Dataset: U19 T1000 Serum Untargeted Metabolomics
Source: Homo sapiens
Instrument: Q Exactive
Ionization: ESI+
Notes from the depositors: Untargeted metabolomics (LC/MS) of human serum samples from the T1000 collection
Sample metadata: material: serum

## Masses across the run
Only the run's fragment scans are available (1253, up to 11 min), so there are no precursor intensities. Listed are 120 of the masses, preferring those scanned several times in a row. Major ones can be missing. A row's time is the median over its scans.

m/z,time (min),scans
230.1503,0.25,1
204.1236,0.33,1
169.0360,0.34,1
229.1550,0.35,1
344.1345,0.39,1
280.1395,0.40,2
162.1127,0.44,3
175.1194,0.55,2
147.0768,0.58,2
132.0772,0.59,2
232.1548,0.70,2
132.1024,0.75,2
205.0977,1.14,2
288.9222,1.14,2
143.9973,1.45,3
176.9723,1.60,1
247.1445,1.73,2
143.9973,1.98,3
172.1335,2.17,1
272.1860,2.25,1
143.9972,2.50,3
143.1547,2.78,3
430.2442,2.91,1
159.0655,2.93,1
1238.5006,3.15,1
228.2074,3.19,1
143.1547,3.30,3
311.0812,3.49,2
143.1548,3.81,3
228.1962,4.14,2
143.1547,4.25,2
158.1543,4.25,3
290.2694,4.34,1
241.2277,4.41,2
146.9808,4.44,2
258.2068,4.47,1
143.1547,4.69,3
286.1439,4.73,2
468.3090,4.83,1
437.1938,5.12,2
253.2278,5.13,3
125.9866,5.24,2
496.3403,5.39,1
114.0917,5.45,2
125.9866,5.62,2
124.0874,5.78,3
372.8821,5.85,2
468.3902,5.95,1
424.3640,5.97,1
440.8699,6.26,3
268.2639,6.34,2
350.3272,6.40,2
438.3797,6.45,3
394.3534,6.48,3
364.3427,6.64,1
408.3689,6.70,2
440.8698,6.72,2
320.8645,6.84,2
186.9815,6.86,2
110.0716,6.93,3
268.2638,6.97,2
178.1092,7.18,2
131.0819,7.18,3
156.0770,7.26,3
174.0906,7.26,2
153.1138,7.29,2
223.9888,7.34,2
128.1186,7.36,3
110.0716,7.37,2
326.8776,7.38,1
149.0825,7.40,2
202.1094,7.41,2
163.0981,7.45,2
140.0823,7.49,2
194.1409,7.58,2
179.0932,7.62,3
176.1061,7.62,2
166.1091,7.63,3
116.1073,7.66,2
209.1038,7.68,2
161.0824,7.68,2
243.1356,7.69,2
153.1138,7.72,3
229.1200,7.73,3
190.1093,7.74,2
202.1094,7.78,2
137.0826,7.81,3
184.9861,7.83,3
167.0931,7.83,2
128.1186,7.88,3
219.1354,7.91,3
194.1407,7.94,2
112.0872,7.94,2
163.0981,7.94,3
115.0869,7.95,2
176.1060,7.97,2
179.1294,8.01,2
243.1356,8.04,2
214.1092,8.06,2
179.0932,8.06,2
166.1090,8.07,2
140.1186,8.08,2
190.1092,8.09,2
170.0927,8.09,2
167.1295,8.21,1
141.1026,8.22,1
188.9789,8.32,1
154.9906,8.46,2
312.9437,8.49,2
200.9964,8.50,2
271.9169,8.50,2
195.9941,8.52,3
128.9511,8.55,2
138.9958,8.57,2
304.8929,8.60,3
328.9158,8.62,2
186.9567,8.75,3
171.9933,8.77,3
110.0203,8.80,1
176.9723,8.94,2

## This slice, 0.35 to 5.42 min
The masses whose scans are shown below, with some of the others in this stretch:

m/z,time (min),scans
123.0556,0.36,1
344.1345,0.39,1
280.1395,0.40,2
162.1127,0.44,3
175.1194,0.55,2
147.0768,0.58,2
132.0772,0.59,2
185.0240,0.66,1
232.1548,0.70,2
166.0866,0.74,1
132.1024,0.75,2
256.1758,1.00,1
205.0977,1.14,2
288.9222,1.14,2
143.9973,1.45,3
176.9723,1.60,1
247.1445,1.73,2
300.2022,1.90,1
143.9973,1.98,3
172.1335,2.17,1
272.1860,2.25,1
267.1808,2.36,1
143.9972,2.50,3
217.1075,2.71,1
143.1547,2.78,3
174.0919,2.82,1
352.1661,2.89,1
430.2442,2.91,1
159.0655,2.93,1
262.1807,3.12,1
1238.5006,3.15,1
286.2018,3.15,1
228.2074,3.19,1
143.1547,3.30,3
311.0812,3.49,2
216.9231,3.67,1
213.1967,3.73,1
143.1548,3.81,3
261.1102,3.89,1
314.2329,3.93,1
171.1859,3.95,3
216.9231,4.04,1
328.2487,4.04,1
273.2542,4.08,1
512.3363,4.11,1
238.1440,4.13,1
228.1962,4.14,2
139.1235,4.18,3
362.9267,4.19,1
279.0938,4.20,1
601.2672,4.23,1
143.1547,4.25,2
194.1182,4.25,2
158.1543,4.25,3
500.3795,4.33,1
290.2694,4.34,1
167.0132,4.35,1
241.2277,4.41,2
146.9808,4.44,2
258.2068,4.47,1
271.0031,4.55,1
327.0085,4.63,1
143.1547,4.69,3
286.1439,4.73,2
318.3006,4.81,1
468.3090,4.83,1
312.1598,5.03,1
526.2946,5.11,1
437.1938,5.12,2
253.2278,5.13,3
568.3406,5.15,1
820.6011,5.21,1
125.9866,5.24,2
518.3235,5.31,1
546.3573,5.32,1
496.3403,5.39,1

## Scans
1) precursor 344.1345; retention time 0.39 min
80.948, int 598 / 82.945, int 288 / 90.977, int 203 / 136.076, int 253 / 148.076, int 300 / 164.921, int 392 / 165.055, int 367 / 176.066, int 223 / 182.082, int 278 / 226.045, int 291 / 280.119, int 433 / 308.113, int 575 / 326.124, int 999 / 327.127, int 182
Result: Ion formula C15H22NO8+; adduct and structure open. Estimated probability 0.96.
Peaks: m/z 326.124 C15H20NO7+; m/z 308.113 C15H18NO6+; m/z 280.119 C14H18NO5+; m/z 182.082 C9H12NO3+; m/z 165.055 C9H9O3+; m/z 148.076 C9H10NO+; m/z 136.076 C8H10NO+

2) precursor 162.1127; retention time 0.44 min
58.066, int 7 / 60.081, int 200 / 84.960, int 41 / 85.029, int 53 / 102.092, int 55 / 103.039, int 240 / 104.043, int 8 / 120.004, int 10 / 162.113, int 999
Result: Ion formula C7H16NO3+; adduct and structure open. Estimated probability 1.00.
Peaks: m/z 162.113 precursor; m/z 103.039 C4H7O3+; m/z 102.092 C5H12NO+; m/z 85.029 C4H5O2+; m/z 60.081 C3H10N+

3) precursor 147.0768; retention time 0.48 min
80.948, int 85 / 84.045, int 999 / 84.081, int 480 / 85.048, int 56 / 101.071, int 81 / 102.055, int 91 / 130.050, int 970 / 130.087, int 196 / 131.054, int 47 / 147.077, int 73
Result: Level 2: Glutamine | C5H10N2O3 | [M+H]+ | C(N)(CCC(=N)O)C(=O)O. Belongs to Organic acids and derivatives > Carboxylic acids and derivatives.
Peaks: m/z 147.077 precursor; m/z 130.050 C5H8NO3+; m/z 102.055 C4H8NO2+; m/z 101.071 C4H9N2O+; m/z 84.045 C4H6NO+

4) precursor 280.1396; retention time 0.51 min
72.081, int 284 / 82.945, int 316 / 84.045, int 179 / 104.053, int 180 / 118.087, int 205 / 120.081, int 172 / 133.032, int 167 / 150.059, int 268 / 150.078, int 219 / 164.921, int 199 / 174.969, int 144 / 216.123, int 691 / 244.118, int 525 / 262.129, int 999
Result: C11H22NO7+; most likely C11H21NO7 as [M+H]+. No structure assigned. Estimated probability 0.95. Class: Carboxylic acids and derivatives.
Candidates for C11H21NO7 [M+H]+, with the chance of each: 14% N-(1-deoxy-fructopyranos-1-yl)-valine betaine, CC(C)C(NCC1(O)OCC(O)C(O)C1O)C(=O)O; 8% N-(1-Deoxy-1-fructosyl)valine, CC(C)C(NCC1(O)OC(CO)C(O)C1O)C(=O)O; 4% CC(C)C(N)C(=O)OCC1(O)OC(CO)C(O)C1O; 3% CC(C)C(NCC(=O)C(O)C(O)C(O)CO)C(=O)O; 71% none of these
Peaks: m/z 262.129 C11H20NO6+; m/z 244.118 C11H18NO5+; m/z 216.123 C10H18NO4+; m/z 120.081 C8H10N+; m/z 118.087 C5H12NO2+; m/z 84.045 C4H6NO+; m/z 72.081 C4H10N+

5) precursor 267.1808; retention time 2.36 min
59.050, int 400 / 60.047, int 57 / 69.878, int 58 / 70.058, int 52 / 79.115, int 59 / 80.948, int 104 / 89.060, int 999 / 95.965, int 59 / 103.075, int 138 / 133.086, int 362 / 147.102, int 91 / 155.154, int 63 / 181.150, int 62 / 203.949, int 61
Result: C12H27O6+; most likely C12H26O6 as [M+H]+. No structure assigned. Estimated probability 0.96. Class: Organooxygen compounds.
Candidates for C12H26O6 [M+H]+, with the chance of each: 8% CC(O)COCCOCCOCCOCC(C)O; 5% CC(CO)OCCOCCOCCOC(C)CO; 5% OCCCOCCOCCOCCOCCCO; 4% CC(CO)OCC(C)OCCOCCOCCO (in silico); 3% CC(O)COC(C)COCCOCCOCCO (in silico); 75% none of these
Peaks: m/z 147.102 C7H15O3+; m/z 133.086 C6H13O3+; m/z 103.075 C5H11O2+; m/z 89.060 C4H9O2+; m/z 59.050 C3H7O+

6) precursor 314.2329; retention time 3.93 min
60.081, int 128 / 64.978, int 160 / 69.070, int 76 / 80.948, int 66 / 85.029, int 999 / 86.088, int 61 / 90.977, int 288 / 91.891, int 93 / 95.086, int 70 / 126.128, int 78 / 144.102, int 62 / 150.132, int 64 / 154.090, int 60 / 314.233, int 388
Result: Ion formula C17H32NO4+; adduct and structure open. Estimated probability 0.97. Class: Fatty Acyls.
Peaks: m/z 314.233 precursor; m/z 144.102 C7H14NO2+; m/z 126.128 C8H16N+; m/z 95.086 C7H11+; m/z 85.029 C4H5O2+; m/z 69.070 C5H9+; m/z 60.081 C3H10N+

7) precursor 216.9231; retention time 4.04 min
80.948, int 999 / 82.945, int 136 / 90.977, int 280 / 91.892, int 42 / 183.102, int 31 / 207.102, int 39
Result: Likely salt cluster ion: C2O2ClF3Na3+. Estimated probability 0.97.

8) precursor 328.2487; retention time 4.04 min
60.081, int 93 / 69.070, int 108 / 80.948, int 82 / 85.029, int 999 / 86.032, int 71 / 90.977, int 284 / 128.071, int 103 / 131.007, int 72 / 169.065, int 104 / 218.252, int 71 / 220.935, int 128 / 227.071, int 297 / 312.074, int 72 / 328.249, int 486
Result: A weak lead: CAR 11:1, C18H33NO4, [M+H]+. Estimated probability 0.51.
Peaks: m/z 328.249 precursor; m/z 128.071 C6H10NO2+; m/z 85.029 C4H5O2+; m/z 69.070 C5H9+; m/z 60.081 C3H10N+

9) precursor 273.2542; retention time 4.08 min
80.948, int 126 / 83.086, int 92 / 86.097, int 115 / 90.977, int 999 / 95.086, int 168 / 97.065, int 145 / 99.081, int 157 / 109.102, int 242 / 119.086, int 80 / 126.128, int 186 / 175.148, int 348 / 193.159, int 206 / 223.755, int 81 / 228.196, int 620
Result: Precursor loses C2H7N to 228.196. Fragments with one fitting formula: 126.128 C8H16N+, 109.102 C8H13+, 99.081 C6H11O+, 95.086 C7H11+, 86.097 C5H12N+, 83.086 C6H11+.

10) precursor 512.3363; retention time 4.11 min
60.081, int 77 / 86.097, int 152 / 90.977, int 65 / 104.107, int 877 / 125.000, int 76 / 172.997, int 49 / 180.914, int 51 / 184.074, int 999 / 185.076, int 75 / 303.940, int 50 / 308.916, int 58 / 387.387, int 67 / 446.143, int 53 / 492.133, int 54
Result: A weak lead: LPC 16:0;O, C24H50NO8P, [M+H]+. Estimated probability 0.96.
Peaks: m/z 184.074 C5H15NO4P+; m/z 125.000 C2H6O4P+; m/z 104.107 C5H14NO+; m/z 86.097 C5H12N+; m/z 60.081 C3H10N+

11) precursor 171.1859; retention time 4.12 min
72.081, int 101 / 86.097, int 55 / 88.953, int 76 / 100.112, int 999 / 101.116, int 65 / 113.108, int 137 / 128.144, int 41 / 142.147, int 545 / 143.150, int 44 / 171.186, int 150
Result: C10H23N2+; most likely C10H22N2 as [M+H]+. No structure assigned. Estimated probability 0.88.
Candidates for C10H22N2 [M+H]+, with the chance of each: 17% N,N,N',N'-tetraethylethene-1,2-diamine, CCN(C=CN(CC)CC)CC; 83% none of these
Peaks: m/z 171.186 precursor; m/z 128.144 C8H18N+; m/z 113.108 C6H13N2+; m/z 100.112 C6H14N+; m/z 86.097 C5H12N+; m/z 72.081 C4H10N+

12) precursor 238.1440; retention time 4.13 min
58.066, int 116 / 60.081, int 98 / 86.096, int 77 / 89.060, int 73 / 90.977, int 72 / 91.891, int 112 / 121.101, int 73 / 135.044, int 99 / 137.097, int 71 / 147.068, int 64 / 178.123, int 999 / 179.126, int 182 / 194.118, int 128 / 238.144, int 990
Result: Best ion formula, uncertain: C13H20NO3+. Estimated probability 0.68.
Peaks: m/z 238.144 precursor; m/z 194.118 C11H16NO2+; m/z 178.123 C11H16NO+; m/z 137.097 C9H13O+; m/z 135.044 C8H7O2+; m/z 121.101 C9H13+; m/z 86.096 C5H12N+; m/z 60.081 C3H10N+; m/z 58.066 C3H8N+

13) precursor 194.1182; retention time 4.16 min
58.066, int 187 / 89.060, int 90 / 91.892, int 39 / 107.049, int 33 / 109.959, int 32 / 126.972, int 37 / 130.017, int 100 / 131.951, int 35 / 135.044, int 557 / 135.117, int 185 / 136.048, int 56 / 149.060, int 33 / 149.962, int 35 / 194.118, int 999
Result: Best ion formula, uncertain: C11H16NO2+. Estimated probability 0.62.
Candidates, with the chance of each: 34% (3-carboxyphenyl)methyl-trimethylazanium, C[N+](C)(C)Cc1cccc(C(=O)O)c1 as [M]+; 12% (4-carboxyphenyl)methyl-trimethylazanium, C[N+](C)(C)Cc1ccc(C(=O)O)cc1 as [M]+; 5% 1,3-Benzodioxolylbutanamine, CCC(N)Cc1ccc2c(c1)OCO2 as [M+H]+; 49% none of these
Peaks: m/z 194.118 precursor; m/z 149.060 C9H9O2+; m/z 135.117 C10H15+; m/z 135.044 C8H7O2+; m/z 107.049 C7H7O+; m/z 58.066 C3H8N+

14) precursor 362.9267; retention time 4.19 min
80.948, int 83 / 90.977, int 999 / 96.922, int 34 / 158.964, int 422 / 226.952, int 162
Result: Reads as salt cluster ion. Estimated probability 0.94.

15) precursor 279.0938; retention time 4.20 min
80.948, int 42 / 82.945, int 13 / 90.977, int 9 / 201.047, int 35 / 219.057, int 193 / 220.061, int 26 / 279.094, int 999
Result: Best ion formula, uncertain: C18H16OP+.

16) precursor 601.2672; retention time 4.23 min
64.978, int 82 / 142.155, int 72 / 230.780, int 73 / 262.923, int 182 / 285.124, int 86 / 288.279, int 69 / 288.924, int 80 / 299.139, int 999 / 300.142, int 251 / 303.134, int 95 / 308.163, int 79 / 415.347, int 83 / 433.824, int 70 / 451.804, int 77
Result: Best ion formula, uncertain: C33H37N4O7+. Estimated probability 0.76. Class: Tetrapyrroles and derivatives.
Peaks: m/z 303.134 C16H19N2O4+; m/z 299.139 C17H19N2O3+; m/z 285.124 C16H17N2O3+

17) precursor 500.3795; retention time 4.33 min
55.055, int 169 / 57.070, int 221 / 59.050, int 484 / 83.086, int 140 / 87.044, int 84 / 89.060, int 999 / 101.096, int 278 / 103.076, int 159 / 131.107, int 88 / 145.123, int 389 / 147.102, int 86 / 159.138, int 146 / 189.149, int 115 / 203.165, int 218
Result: [M+NH4]+ of C24H50O9; a weak lead is CCCCOCCOCCOCCOCCOCCOCCOCCOCCOCCCC or something close to it. Estimated probability 0.51. Class: Organooxygen compounds.
Candidates for C24H50O9 [M+NH4]+, with the chance of each: 28% CCCCOCCOCCOCCOCCOCCOCCOCCOCCOCCCC; 3% CCCCOCCOCCOCC(C)OCC(C)OCC(C)OCC(C)OCCOCCO (in silico); 69% none of these
Peaks: m/z 203.165 C11H23O3+; m/z 189.149 C10H21O3+; m/z 159.138 C9H19O2+; m/z 147.102 C7H15O3+; m/z 145.123 C8H17O2+; m/z 131.107 C7H15O2+; m/z 103.076 C5H11O2+; m/z 101.096 C6H13O+; m/z 89.060 C4H9O2+; m/z 87.044 C4H7O2+; m/z 83.086 C6H11+; m/z 59.050 C3H7O+; m/z 57.070 C4H9+; m/z 55.055 C4H7+

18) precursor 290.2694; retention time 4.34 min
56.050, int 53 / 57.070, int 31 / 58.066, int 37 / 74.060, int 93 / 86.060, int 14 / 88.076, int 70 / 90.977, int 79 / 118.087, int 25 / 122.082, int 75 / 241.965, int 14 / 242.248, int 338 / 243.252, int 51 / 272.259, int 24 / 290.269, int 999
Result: C16H36NO3+; most likely C16H35NO3 as [M+H]+. No structure assigned. Estimated probability 0.89. Class: Organonitrogen compounds.
Candidates for C16H35NO3 [M+H]+, with the chance of each: 49% N,N-bis(2-hydroxyethyl)dodecan-1-amine oxide, CCCCCCCCCCCC[N+]([O-])(CCO)CCO; 51% none of these
Peaks: m/z 290.269 precursor; m/z 272.259 C16H34NO2+; m/z 242.248 C15H32NO+; m/z 122.082 C4H12NO3+; m/z 118.087 C5H12NO2+; m/z 88.076 C4H10NO+; m/z 86.060 C4H8NO+; m/z 74.060 C3H8NO+; m/z 58.066 C3H8N+; m/z 57.070 C4H9+; m/z 56.050 C3H6N+

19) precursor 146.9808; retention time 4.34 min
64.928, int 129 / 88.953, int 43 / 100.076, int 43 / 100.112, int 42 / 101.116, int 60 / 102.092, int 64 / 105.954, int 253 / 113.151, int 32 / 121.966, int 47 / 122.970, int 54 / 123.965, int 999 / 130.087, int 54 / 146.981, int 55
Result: Reads as inorganic or metal-containing ion. Estimated probability 0.80.

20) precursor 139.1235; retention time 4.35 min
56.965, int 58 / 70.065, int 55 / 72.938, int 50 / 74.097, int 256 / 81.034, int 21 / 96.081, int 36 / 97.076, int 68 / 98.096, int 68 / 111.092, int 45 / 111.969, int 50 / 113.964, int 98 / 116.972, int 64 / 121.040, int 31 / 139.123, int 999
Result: Best ion formula, uncertain: C8H15N2+. A better scan would help confirm this. Estimated probability 0.72.
Peaks: m/z 139.123 precursor; m/z 111.092 C6H11N2+; m/z 98.096 C6H12N+; m/z 97.076 C5H9N2+; m/z 96.081 C6H10N+; m/z 74.097 C4H12N+; m/z 70.065 C4H8N+

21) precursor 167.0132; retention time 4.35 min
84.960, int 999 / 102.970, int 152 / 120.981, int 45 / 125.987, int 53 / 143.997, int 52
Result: Reads as inorganic or metal-containing ion. Estimated probability 0.80.

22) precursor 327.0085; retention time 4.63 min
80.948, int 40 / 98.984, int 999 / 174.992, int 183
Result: Ion formula C9H19Cl3O4P+; adduct and structure open. Estimated probability 0.98. Class: Organic phosphoric acids and derivatives.
Candidates for C9H18Cl3O4P [M+H]+, with the chance of each: 28% Tris(1-chloro-2-propyl)phosphate, CC(CCl)OP(=O)(OC(C)CCl)OC(C)CCl; 5% bis(1-chloropropan-2-yl) 2-chloropropyl phosphate, CC(Cl)COP(=O)(OC(C)CCl)OC(C)CCl; 4% Tris(2-chloropropyl) phosphate, CC(Cl)COP(=O)(OCC(C)Cl)OCC(C)Cl; 63% none of these

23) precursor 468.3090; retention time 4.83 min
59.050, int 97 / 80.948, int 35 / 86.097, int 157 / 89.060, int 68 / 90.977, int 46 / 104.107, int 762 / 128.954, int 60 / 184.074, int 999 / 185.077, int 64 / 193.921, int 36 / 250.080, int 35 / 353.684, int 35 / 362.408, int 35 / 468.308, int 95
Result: Lipid: LPC 14:0 (C22H46NO7P, [M+H]+).
Peaks: m/z 468.308 precursor; m/z 184.074 C5H15NO4P+; m/z 104.107 C5H14NO+; m/z 89.060 C4H9O2+; m/z 86.097 C5H12N+; m/z 59.050 C3H7O+

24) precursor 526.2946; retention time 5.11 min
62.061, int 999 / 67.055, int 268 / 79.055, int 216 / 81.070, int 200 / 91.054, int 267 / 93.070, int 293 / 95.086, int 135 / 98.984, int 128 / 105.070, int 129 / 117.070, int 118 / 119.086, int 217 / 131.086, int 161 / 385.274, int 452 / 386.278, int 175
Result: Level 3: LPE 22:6 | C27H44NO7P | [M+H]+. Double-bond position and branching are not determined.
Peaks: m/z 385.274 C25H37O3+; m/z 131.086 C10H11+; m/z 119.086 C9H11+; m/z 117.070 C9H9+; m/z 105.070 C8H9+; m/z 98.984 H4O4P+; m/z 95.086 C7H11+; m/z 93.070 C7H9+; m/z 91.054 C7H7+; m/z 81.070 C6H9+; m/z 79.055 C6H7+; m/z 67.055 C5H7+; m/z 62.061 C2H8NO+

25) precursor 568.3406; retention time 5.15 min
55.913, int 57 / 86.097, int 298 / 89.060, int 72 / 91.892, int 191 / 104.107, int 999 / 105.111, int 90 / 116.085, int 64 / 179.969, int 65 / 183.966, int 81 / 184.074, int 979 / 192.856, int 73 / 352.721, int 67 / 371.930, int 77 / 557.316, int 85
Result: LPC 22:6, C30H50NO7P, [M+H]+; lysophosphatidylcholine by its class-specific fragments. Double-bond position and branching are not determined.
Peaks: m/z 184.074 C5H15NO4P+; m/z 179.969 C3H3NO6P+; m/z 104.107 C5H14NO+; m/z 86.097 C5H12N+

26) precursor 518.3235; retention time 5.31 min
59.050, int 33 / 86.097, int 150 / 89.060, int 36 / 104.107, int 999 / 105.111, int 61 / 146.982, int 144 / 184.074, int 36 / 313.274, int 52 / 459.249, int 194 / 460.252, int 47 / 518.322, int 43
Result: [M+Na]+ of LPC 16:0, C24H50NO7P; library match, given at the level the spectrum supports. The spectrum gives chain length, not branching or attachment site. (lysophosphatidylcholine).
Peaks: m/z 518.322 precursor; m/z 459.249 C21H41NaO7P+; m/z 313.274 C19H37O3+; m/z 146.982 C2H5NaO4P+; m/z 104.107 C5H14NO+; m/z 86.097 C5H12N+

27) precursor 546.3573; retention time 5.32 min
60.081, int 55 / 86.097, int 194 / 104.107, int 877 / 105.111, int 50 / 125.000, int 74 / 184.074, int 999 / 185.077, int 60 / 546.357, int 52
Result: [M+H]+ of LPC 20:3, C28H52NO7P (rule-based lipid annotation). The chain is known only by its carbons and double bonds.
Peaks: m/z 546.357 precursor; m/z 184.074 C5H15NO4P+; m/z 125.000 C2H6O4P+; m/z 104.107 C5H14NO+; m/z 86.097 C5H12N+; m/z 60.081 C3H10N+

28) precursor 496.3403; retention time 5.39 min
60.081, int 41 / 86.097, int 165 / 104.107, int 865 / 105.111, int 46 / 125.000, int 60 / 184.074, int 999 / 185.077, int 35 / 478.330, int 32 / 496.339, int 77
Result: Elutes with scan 26, and the two masses fit one molecule, C24H50NO7P, as [M+Na]+ there and [M+H]+ here. LPC 16:0, C24H50NO7P, [M+H]+; lysophosphatidylcholine by its class-specific fragments.
Peaks: m/z 496.339 precursor; m/z 184.074 C5H15NO4P+; m/z 125.000 C2H6O4P+; m/z 104.107 C5H14NO+; m/z 86.097 C5H12N+; m/z 60.081 C3H10N+

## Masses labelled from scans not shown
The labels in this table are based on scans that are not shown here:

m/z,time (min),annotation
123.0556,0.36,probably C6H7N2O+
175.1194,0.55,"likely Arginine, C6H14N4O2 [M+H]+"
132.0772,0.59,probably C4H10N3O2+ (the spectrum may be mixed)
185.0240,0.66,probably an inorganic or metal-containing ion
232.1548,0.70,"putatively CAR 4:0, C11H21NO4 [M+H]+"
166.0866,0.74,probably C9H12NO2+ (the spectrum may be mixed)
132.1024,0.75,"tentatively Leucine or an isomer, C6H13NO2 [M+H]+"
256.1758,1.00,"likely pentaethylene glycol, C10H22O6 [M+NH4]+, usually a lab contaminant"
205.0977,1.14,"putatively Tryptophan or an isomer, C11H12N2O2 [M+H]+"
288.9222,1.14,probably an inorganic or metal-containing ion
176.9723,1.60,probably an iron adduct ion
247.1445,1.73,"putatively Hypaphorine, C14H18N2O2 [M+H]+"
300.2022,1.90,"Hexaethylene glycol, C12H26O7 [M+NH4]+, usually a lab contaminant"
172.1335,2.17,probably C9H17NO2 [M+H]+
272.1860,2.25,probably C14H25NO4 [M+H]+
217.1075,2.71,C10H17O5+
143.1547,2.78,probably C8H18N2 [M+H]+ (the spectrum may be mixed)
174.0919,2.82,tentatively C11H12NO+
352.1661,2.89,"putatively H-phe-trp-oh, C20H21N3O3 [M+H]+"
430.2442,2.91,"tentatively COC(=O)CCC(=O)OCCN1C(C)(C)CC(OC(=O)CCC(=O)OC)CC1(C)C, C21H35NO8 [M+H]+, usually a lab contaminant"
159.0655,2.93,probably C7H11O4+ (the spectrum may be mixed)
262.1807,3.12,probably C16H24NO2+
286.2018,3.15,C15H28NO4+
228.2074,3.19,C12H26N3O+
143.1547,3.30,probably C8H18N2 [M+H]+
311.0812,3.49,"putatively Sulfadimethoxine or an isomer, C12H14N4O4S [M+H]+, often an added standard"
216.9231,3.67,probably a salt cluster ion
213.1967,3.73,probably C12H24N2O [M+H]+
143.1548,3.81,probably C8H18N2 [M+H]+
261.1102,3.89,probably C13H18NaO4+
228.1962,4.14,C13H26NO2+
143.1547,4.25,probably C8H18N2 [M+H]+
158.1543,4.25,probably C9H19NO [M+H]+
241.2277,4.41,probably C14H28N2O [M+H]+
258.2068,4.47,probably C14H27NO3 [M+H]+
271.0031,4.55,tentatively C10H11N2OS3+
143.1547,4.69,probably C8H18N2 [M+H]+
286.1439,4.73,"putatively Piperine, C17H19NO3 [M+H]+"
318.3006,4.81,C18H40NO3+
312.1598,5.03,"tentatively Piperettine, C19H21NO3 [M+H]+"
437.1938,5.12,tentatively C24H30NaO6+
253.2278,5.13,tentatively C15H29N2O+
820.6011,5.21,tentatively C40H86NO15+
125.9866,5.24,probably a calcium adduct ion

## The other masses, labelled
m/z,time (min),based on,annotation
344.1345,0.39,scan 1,C15H22NO8+
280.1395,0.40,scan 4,probably C11H21NO7 [M+H]+
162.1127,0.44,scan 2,C7H16NO3+
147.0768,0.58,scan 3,"putatively Glutamine, C5H10N2O3 [M+H]+"
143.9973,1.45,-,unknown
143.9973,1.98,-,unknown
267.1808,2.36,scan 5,probably C12H26O6 [M+H]+
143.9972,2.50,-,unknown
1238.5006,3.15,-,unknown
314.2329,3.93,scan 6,C17H32NO4+
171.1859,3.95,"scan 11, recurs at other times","probably C10H22N2 [M+H]+ (perhaps background, or a peak's tail)"
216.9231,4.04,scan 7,probably a salt cluster ion
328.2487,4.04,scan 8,"tentatively CAR 11:1, C18H33NO4 [M+H]+"
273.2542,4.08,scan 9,unknown
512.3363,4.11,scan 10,"tentatively LPC 16:0;O, C24H50NO8P [M+H]+"
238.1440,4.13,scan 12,tentatively C13H20NO3+
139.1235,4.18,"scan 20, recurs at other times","tentatively C8H15N2+ (perhaps background, or a peak's tail)"
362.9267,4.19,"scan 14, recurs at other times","probably a salt cluster ion (perhaps background, or a peak's tail)"
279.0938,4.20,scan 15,tentatively C18H16OP+
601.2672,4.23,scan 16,tentatively C33H37N4O7+
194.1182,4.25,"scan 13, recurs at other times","tentatively C11H16NO2+ (perhaps background, or a peak's tail)"
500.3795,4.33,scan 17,"tentatively CCCCOCCOCCOCCOCCOCCOCCOCCOCCOCCCC or an isomer, C24H50O9 [M+NH4]+, usually a lab contaminant"
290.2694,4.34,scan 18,probably C16H35NO3 [M+H]+
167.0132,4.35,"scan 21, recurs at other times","probably an inorganic or metal-containing ion (perhaps background, or a peak's tail)"
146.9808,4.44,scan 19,probably an inorganic or metal-containing ion
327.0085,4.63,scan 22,C9H19Cl3O4P+
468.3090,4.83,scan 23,"LPC 14:0, C22H46NO7P [M+H]+"
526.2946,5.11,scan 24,"LPE 22:6, C27H44NO7P [M+H]+"
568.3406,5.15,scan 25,"LPC 22:6, C30H50NO7P [M+H]+"
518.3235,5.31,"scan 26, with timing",probably [M+Na]+ of the molecule that gives 496.3403 (LPC 16:0)
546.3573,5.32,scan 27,"LPC 20:3, C28H52NO7P [M+H]+"
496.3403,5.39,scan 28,"LPC 16:0, C24H50NO7P [M+H]+"

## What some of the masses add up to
- At 5.39 min, 2 masses probably come from one molecule, LPC 16:0 (C24H50NO7P): 496.3403 [M+H]+ and 518.3235 [M+Na]+.